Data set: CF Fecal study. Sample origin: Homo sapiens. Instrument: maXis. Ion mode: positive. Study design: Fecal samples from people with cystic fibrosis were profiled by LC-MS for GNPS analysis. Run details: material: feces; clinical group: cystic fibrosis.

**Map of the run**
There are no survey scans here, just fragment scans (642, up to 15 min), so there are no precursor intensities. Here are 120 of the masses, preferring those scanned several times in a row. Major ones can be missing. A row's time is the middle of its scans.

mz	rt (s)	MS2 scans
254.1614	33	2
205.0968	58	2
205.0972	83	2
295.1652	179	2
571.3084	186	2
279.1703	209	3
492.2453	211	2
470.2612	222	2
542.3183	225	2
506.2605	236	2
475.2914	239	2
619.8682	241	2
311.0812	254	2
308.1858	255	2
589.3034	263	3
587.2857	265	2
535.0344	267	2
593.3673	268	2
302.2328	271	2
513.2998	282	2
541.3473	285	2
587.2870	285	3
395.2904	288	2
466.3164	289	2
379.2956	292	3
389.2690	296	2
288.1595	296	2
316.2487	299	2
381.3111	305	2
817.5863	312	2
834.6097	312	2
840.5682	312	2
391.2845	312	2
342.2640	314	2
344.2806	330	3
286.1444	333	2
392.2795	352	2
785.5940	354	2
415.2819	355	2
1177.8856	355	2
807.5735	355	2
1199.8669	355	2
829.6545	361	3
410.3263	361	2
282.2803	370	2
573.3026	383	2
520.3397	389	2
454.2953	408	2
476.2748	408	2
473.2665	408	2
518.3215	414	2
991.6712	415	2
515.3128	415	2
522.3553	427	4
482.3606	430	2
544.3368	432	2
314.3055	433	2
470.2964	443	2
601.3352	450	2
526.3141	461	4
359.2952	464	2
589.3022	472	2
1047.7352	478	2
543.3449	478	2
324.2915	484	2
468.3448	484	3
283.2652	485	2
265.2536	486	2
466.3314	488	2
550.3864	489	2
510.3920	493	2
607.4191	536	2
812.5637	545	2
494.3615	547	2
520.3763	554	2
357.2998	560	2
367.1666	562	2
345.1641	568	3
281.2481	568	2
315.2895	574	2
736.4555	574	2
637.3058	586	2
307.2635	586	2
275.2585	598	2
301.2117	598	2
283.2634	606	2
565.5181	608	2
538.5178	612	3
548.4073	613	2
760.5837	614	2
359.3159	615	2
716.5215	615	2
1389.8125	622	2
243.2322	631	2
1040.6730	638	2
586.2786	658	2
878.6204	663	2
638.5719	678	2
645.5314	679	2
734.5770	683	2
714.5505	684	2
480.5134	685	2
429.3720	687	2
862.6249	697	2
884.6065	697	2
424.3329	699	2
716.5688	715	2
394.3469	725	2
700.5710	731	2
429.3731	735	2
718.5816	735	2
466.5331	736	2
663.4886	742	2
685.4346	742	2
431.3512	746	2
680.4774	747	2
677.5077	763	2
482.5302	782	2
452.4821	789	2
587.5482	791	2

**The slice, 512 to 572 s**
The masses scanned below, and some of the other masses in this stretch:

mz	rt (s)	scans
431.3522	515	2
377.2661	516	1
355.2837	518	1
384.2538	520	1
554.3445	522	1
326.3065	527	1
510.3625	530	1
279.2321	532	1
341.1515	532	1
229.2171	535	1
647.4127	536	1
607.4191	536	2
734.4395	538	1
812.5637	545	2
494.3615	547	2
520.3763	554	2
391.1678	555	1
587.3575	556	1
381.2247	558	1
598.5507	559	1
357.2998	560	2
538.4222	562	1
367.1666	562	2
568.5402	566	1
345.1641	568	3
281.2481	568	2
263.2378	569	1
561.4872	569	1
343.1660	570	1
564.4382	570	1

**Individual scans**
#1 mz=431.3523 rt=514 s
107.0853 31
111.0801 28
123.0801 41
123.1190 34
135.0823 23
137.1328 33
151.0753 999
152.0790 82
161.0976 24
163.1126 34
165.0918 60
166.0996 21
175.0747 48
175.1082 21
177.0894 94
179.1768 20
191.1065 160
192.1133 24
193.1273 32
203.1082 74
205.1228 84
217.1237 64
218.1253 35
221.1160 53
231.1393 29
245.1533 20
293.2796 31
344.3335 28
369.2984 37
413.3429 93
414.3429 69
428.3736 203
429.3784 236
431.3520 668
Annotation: Ion formula probably C28H47O3+. Estimated probability 0.59.
Fragment ions:
  m/z 123.0801 C8H11O+
  m/z 151.0753 C9H11O2+
  m/z 165.0918 C10H13O2+
  m/z 175.0747 C11H11O2+
  m/z 191.1065 C12H15O2+
  m/z 205.1228 C13H17O2+
  m/z 217.1237 C14H17O2+
  m/z 221.1160 C13H17O3+
  m/z 413.3429 C28H45O2+ (H2O lost)
  m/z 431.3520 precursor
Ranked candidates for C28H46O3 [M+H]+:
  Cc1c(O)cc2c(c1C)OC(C)(CCCC(C)CCCC(C)CCCC(C)C)CC2=O 8%
  Cc1cc(O)c(C=O)c2c1OC(C)(CCCC(C)CCCC(C)CCCC(C)C)CC2 5%
  Cc1c(O)cc2c(c1C=O)OC(C)(CCCC(C)CCCC(C)CCCC(C)C)CC2 5%
  Cc1c(O)cc2c(c1C)OC(C)(C(=O)CCC(C)CCCC(C)CCCC(C)C)CC2 (in silico) 3%
  something else 79%

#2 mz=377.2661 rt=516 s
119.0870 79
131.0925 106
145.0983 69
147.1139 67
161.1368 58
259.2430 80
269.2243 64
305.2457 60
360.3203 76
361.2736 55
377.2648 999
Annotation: Ion formula probably C21H38NaO4+.

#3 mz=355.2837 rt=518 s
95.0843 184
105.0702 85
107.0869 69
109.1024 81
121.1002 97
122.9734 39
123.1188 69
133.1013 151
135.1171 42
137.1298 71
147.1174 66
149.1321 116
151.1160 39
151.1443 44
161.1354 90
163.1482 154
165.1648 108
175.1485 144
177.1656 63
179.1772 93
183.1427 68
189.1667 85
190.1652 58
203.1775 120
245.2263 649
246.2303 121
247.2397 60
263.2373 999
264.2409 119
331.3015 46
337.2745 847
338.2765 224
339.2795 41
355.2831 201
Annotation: Likely formula C21H38O4 ([M+H]+, ion C21H39O4+). Estimated probability 0.95.
Fragment ions:
  m/z 105.0702 C8H9+
  m/z 133.1013 C10H13+
  m/z 135.1171 C10H15+
  m/z 147.1174 C11H15+
  m/z 149.1321 C11H17+
  m/z 163.1482 C12H19+
  m/z 165.1648 C12H21+
  m/z 175.1485 C13H19+
  m/z 245.2263 C18H29+
  m/z 263.2373 C18H31O+ (C3H8O3 lost)
  m/z 337.2745 C21H37O3+ (H2O lost)
  m/z 355.2831 precursor

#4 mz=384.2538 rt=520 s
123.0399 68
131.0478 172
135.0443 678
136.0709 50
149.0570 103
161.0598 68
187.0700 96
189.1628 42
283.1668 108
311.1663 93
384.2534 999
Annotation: The ion is C24H34NO3+. Estimated probability 0.98. Likely class: Benzodioxoles. This scan alone may not settle the call.
Fragment ions:
  m/z 135.0443 C8H7O2+
  m/z 161.0598 C10H9O2+
  m/z 189.1628 C14H21+
  m/z 311.1663 C20H23O3+ (C4H11N lost)
  m/z 384.2534 precursor

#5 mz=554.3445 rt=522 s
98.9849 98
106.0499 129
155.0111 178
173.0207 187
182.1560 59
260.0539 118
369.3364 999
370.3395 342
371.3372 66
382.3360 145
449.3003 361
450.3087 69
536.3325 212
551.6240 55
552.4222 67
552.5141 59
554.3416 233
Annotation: Probably LPS 20:0, C26H52NO9P, as [M+H]+. Estimated probability 0.75.
Fragment ions:
  m/z 98.9849 H4O4P+
  m/z 106.0499 C3H8NO3+
  m/z 155.0111 C3H8O5P+
  m/z 173.0207 C3H10O6P+
  m/z 369.3364 C23H45O3+
  m/z 449.3003 C23H46O6P+
  m/z 536.3325 C26H51NO8P+ (H2O lost)
  m/z 554.3416 precursor

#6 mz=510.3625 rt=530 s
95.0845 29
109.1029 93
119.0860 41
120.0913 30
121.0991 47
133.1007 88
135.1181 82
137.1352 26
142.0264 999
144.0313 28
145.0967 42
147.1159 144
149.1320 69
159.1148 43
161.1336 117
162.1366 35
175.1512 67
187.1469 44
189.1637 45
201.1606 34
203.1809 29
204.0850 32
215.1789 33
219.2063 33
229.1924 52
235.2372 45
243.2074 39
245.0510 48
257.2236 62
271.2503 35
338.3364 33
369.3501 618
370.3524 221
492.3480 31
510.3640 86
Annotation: Small ions: 149.1320 C11H17+, 133.1007 C10H13+.

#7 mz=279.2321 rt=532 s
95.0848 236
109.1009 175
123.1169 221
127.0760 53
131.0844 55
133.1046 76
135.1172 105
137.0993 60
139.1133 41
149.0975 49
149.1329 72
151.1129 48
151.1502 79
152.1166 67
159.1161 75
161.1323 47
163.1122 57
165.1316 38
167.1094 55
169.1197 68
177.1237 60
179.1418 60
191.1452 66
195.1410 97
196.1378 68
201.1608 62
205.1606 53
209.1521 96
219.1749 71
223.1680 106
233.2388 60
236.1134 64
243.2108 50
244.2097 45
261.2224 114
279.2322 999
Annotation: The ion is C18H31O2+. This scan alone may not settle the call.

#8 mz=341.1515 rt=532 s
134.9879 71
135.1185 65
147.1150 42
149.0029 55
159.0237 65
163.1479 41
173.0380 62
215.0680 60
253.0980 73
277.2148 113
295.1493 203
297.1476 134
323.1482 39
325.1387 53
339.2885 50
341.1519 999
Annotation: Ion formula probably C18H26ClO4+. This scan alone may not settle the call.

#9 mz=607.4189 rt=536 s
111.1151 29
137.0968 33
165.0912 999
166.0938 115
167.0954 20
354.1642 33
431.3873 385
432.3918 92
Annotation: Likely formula C35H58O8 ([M+H]+, ion C35H59O8+). Estimated probability 0.81. Likely class: Prenol lipids.
Fragment ions:
  m/z 165.0912 C10H13O2+
  m/z 431.3873 C29H51O2+
Ranked candidates for C35H58O8 [M+H]+:
  Cc1c(C)c2c(c(C)c1OC1OC(C(=O)O)C(O)C(O)C1O)CCC(C)(CCCC(C)CCCC(C)CCCC(C)C)O2 (in silico) 20%
  something else 80%

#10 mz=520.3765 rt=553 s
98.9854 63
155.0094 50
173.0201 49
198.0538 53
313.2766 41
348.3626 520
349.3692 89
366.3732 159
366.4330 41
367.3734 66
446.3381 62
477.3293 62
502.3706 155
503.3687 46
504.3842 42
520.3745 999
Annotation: Probably LPE O-22:2, C27H54NO6P, as [M+H]+. Estimated probability 0.86.
Fragment ions:
  m/z 155.0094 C3H8O5P+
  m/z 173.0201 C3H10O6P+
  m/z 348.3626 C24H46N+
  m/z 366.3732 C24H48NO+
  m/z 446.3381 C24H49NO4P+ (C3H6O2 lost)
  m/z 520.3745 precursor

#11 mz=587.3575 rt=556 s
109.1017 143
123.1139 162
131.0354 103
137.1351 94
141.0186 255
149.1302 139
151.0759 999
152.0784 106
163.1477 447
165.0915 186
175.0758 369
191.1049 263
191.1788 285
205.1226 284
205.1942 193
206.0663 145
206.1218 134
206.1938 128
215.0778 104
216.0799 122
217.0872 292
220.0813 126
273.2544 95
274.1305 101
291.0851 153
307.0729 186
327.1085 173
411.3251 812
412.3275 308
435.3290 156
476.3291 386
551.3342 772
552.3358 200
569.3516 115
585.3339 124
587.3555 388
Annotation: Ion formula probably C34H51O8+. Estimated probability 0.86.
Fragment ions:
  m/z 109.1017 C8H13+
  m/z 141.0186 C6H5O4+
  m/z 151.0759 C9H11O2+
  m/z 163.1477 C12H19+
  m/z 165.0915 C10H13O2+
  m/z 175.0758 C11H11O2+
  m/z 191.1788 C14H23+
  m/z 205.1226 C13H17O2+
  m/z 205.1942 C15H25+
  m/z 217.0872 C13H13O3+
  m/z 291.0851 C15H15O6+
  m/z 327.1085 C15H19O8+
  m/z 411.3251 C28H43O2+
  m/z 476.3291 C32H44O3+•
  m/z 551.3342 C34H47O6+ (2 H2O lost)
  m/z 587.3555 precursor

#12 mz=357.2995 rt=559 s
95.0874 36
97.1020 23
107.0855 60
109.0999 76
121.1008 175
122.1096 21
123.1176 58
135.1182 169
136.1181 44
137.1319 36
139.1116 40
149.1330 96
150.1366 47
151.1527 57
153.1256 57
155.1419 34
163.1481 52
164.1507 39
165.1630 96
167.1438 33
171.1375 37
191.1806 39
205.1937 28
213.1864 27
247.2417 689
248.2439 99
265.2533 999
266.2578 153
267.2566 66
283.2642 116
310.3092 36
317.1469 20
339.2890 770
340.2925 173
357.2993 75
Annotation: [M+H]+ of C21H40O4. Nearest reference: MG 18:1; the fit is partial. (monoacylglycerol).
Fragment ions:
  m/z 97.1020 C7H13+
  m/z 107.0855 C8H11+
  m/z 121.1008 C9H13+
  m/z 123.1176 C9H15+
  m/z 137.1319 C10H17+
  m/z 139.1116 C9H15O+
  m/z 149.1330 C11H17+
  m/z 163.1481 C12H19+
  m/z 165.1630 C12H21+
  m/z 167.1438 C11H19O+
  m/z 171.1375 C10H19O2+
  m/z 191.1806 C14H23+
  m/z 213.1864 C13H25O2+
  m/z 247.2417 C18H31+
  m/z 265.2533 C18H33O+ (C3H8O3 lost)
  m/z 283.2642 C18H35O2+ (C3H6O2 lost)
  m/z 339.2890 C21H39O3+ (H2O lost)
  m/z 357.2993 precursor

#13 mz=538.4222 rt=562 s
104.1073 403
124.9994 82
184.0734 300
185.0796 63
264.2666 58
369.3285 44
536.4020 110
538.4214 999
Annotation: A weak lead: LPC O-20:0, C28H60NO6P, [M+H]+. Estimated probability 0.67.
Fragment ions:
  m/z 104.1073 C5H14NO+
  m/z 124.9994 C2H6O4P+
  m/z 184.0734 C5H15NO4P+
  m/z 538.4214 precursor

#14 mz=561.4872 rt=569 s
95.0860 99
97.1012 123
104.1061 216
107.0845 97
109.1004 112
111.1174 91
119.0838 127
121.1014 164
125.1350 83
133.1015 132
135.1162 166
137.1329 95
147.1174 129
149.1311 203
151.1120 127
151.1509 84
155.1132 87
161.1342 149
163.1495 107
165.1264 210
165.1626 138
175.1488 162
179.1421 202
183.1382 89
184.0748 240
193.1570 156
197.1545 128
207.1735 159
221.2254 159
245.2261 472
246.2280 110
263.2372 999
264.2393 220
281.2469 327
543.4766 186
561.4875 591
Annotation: The ion is C36H65O4+. Estimated probability 1.00. Likely class: Fatty Acyls.
Fragment ions:
  m/z 95.0860 C7H11+
  m/z 97.1012 C7H13+
  m/z 107.0845 C8H11+
  m/z 109.1004 C8H13+
  m/z 111.1174 C8H15+
  m/z 121.1014 C9H13+
  m/z 133.1015 C10H13+
  m/z 135.1162 C10H15+
  m/z 137.1329 C10H17+
  m/z 147.1174 C11H15+
  m/z 151.1120 C10H15O+
  m/z 165.1264 C11H17O+
  m/z 175.1488 C13H19+
  m/z 179.1421 C12H19O+
  m/z 183.1382 C11H19O2+
  m/z 197.1545 C12H21O2+
  m/z 207.1735 C14H23O+
  m/z 221.2254 C16H29+
  m/z 245.2261 C18H29+
  m/z 263.2372 C18H31O+
  m/z 281.2469 C18H33O2+
  m/z 543.4766 C36H63O3+ (H2O lost)
  m/z 561.4875 precursor

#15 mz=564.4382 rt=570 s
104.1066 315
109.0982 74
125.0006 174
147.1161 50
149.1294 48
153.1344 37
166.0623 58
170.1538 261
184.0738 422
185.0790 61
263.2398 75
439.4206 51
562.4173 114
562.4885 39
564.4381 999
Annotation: A weak lead: LPC O-22:1, C30H62NO6P, [M+H]+. Estimated probability 0.88.
Fragment ions:
  m/z 104.1066 C5H14NO+
  m/z 125.0006 C2H6O4P+
  m/z 147.1161 C11H15+
  m/z 166.0623 C5H13NO3P+
  m/z 170.1538 C10H20NO+
  m/z 184.0738 C5H15NO4P+
  m/z 564.4381 precursor

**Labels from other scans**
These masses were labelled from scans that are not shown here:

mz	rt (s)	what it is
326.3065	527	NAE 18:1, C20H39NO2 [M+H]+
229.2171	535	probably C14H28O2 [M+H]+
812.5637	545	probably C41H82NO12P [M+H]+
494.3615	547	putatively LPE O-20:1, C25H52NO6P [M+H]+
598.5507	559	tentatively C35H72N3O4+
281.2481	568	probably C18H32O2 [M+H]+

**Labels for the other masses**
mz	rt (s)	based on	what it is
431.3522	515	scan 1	tentatively C28H47O3+
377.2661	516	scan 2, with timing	probably [M+Na]+ of the molecule that gives 355.2837 (C21H38O4)
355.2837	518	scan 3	probably C21H38O4 [M+H]+
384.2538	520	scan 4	probably C24H34NO3+
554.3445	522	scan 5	likely LPS 20:0, C26H52NO9P [M+H]+
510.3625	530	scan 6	unknown
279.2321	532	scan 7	probably C18H31O2+
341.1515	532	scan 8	tentatively C18H26ClO4+
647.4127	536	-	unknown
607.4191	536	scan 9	probably C35H58O8 [M+H]+
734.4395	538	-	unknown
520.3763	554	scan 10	likely LPE O-22:2, C27H54NO6P [M+H]+
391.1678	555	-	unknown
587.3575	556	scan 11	tentatively C34H51O8+
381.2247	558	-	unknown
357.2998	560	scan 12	tentatively MG 18:1 or an isomer, C21H40O4 [M+H]+
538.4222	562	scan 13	tentatively LPC O-20:0, C28H60NO6P [M+H]+
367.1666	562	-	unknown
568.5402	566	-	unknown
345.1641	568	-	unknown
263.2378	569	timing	probably [M+H-H2O]+ of the molecule that gives 281.2481 (C18H32O2)
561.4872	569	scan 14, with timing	probably [2M+H]+ of the molecule that gives 281.2481 (C18H32O2)
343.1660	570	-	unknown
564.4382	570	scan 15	tentatively LPC O-22:1, C30H62NO6P [M+H]+

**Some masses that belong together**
- At 518 s, 2 masses probably come from one molecule, C21H38O4: 355.2837 [M+H]+ and 377.2661 [M+Na]+.
- At 568 s, 3 masses probably come from one molecule, C18H32O2: 281.2481 [M+H]+, 263.2378 [M+H-H2O]+ and 561.4872 [2M+H]+.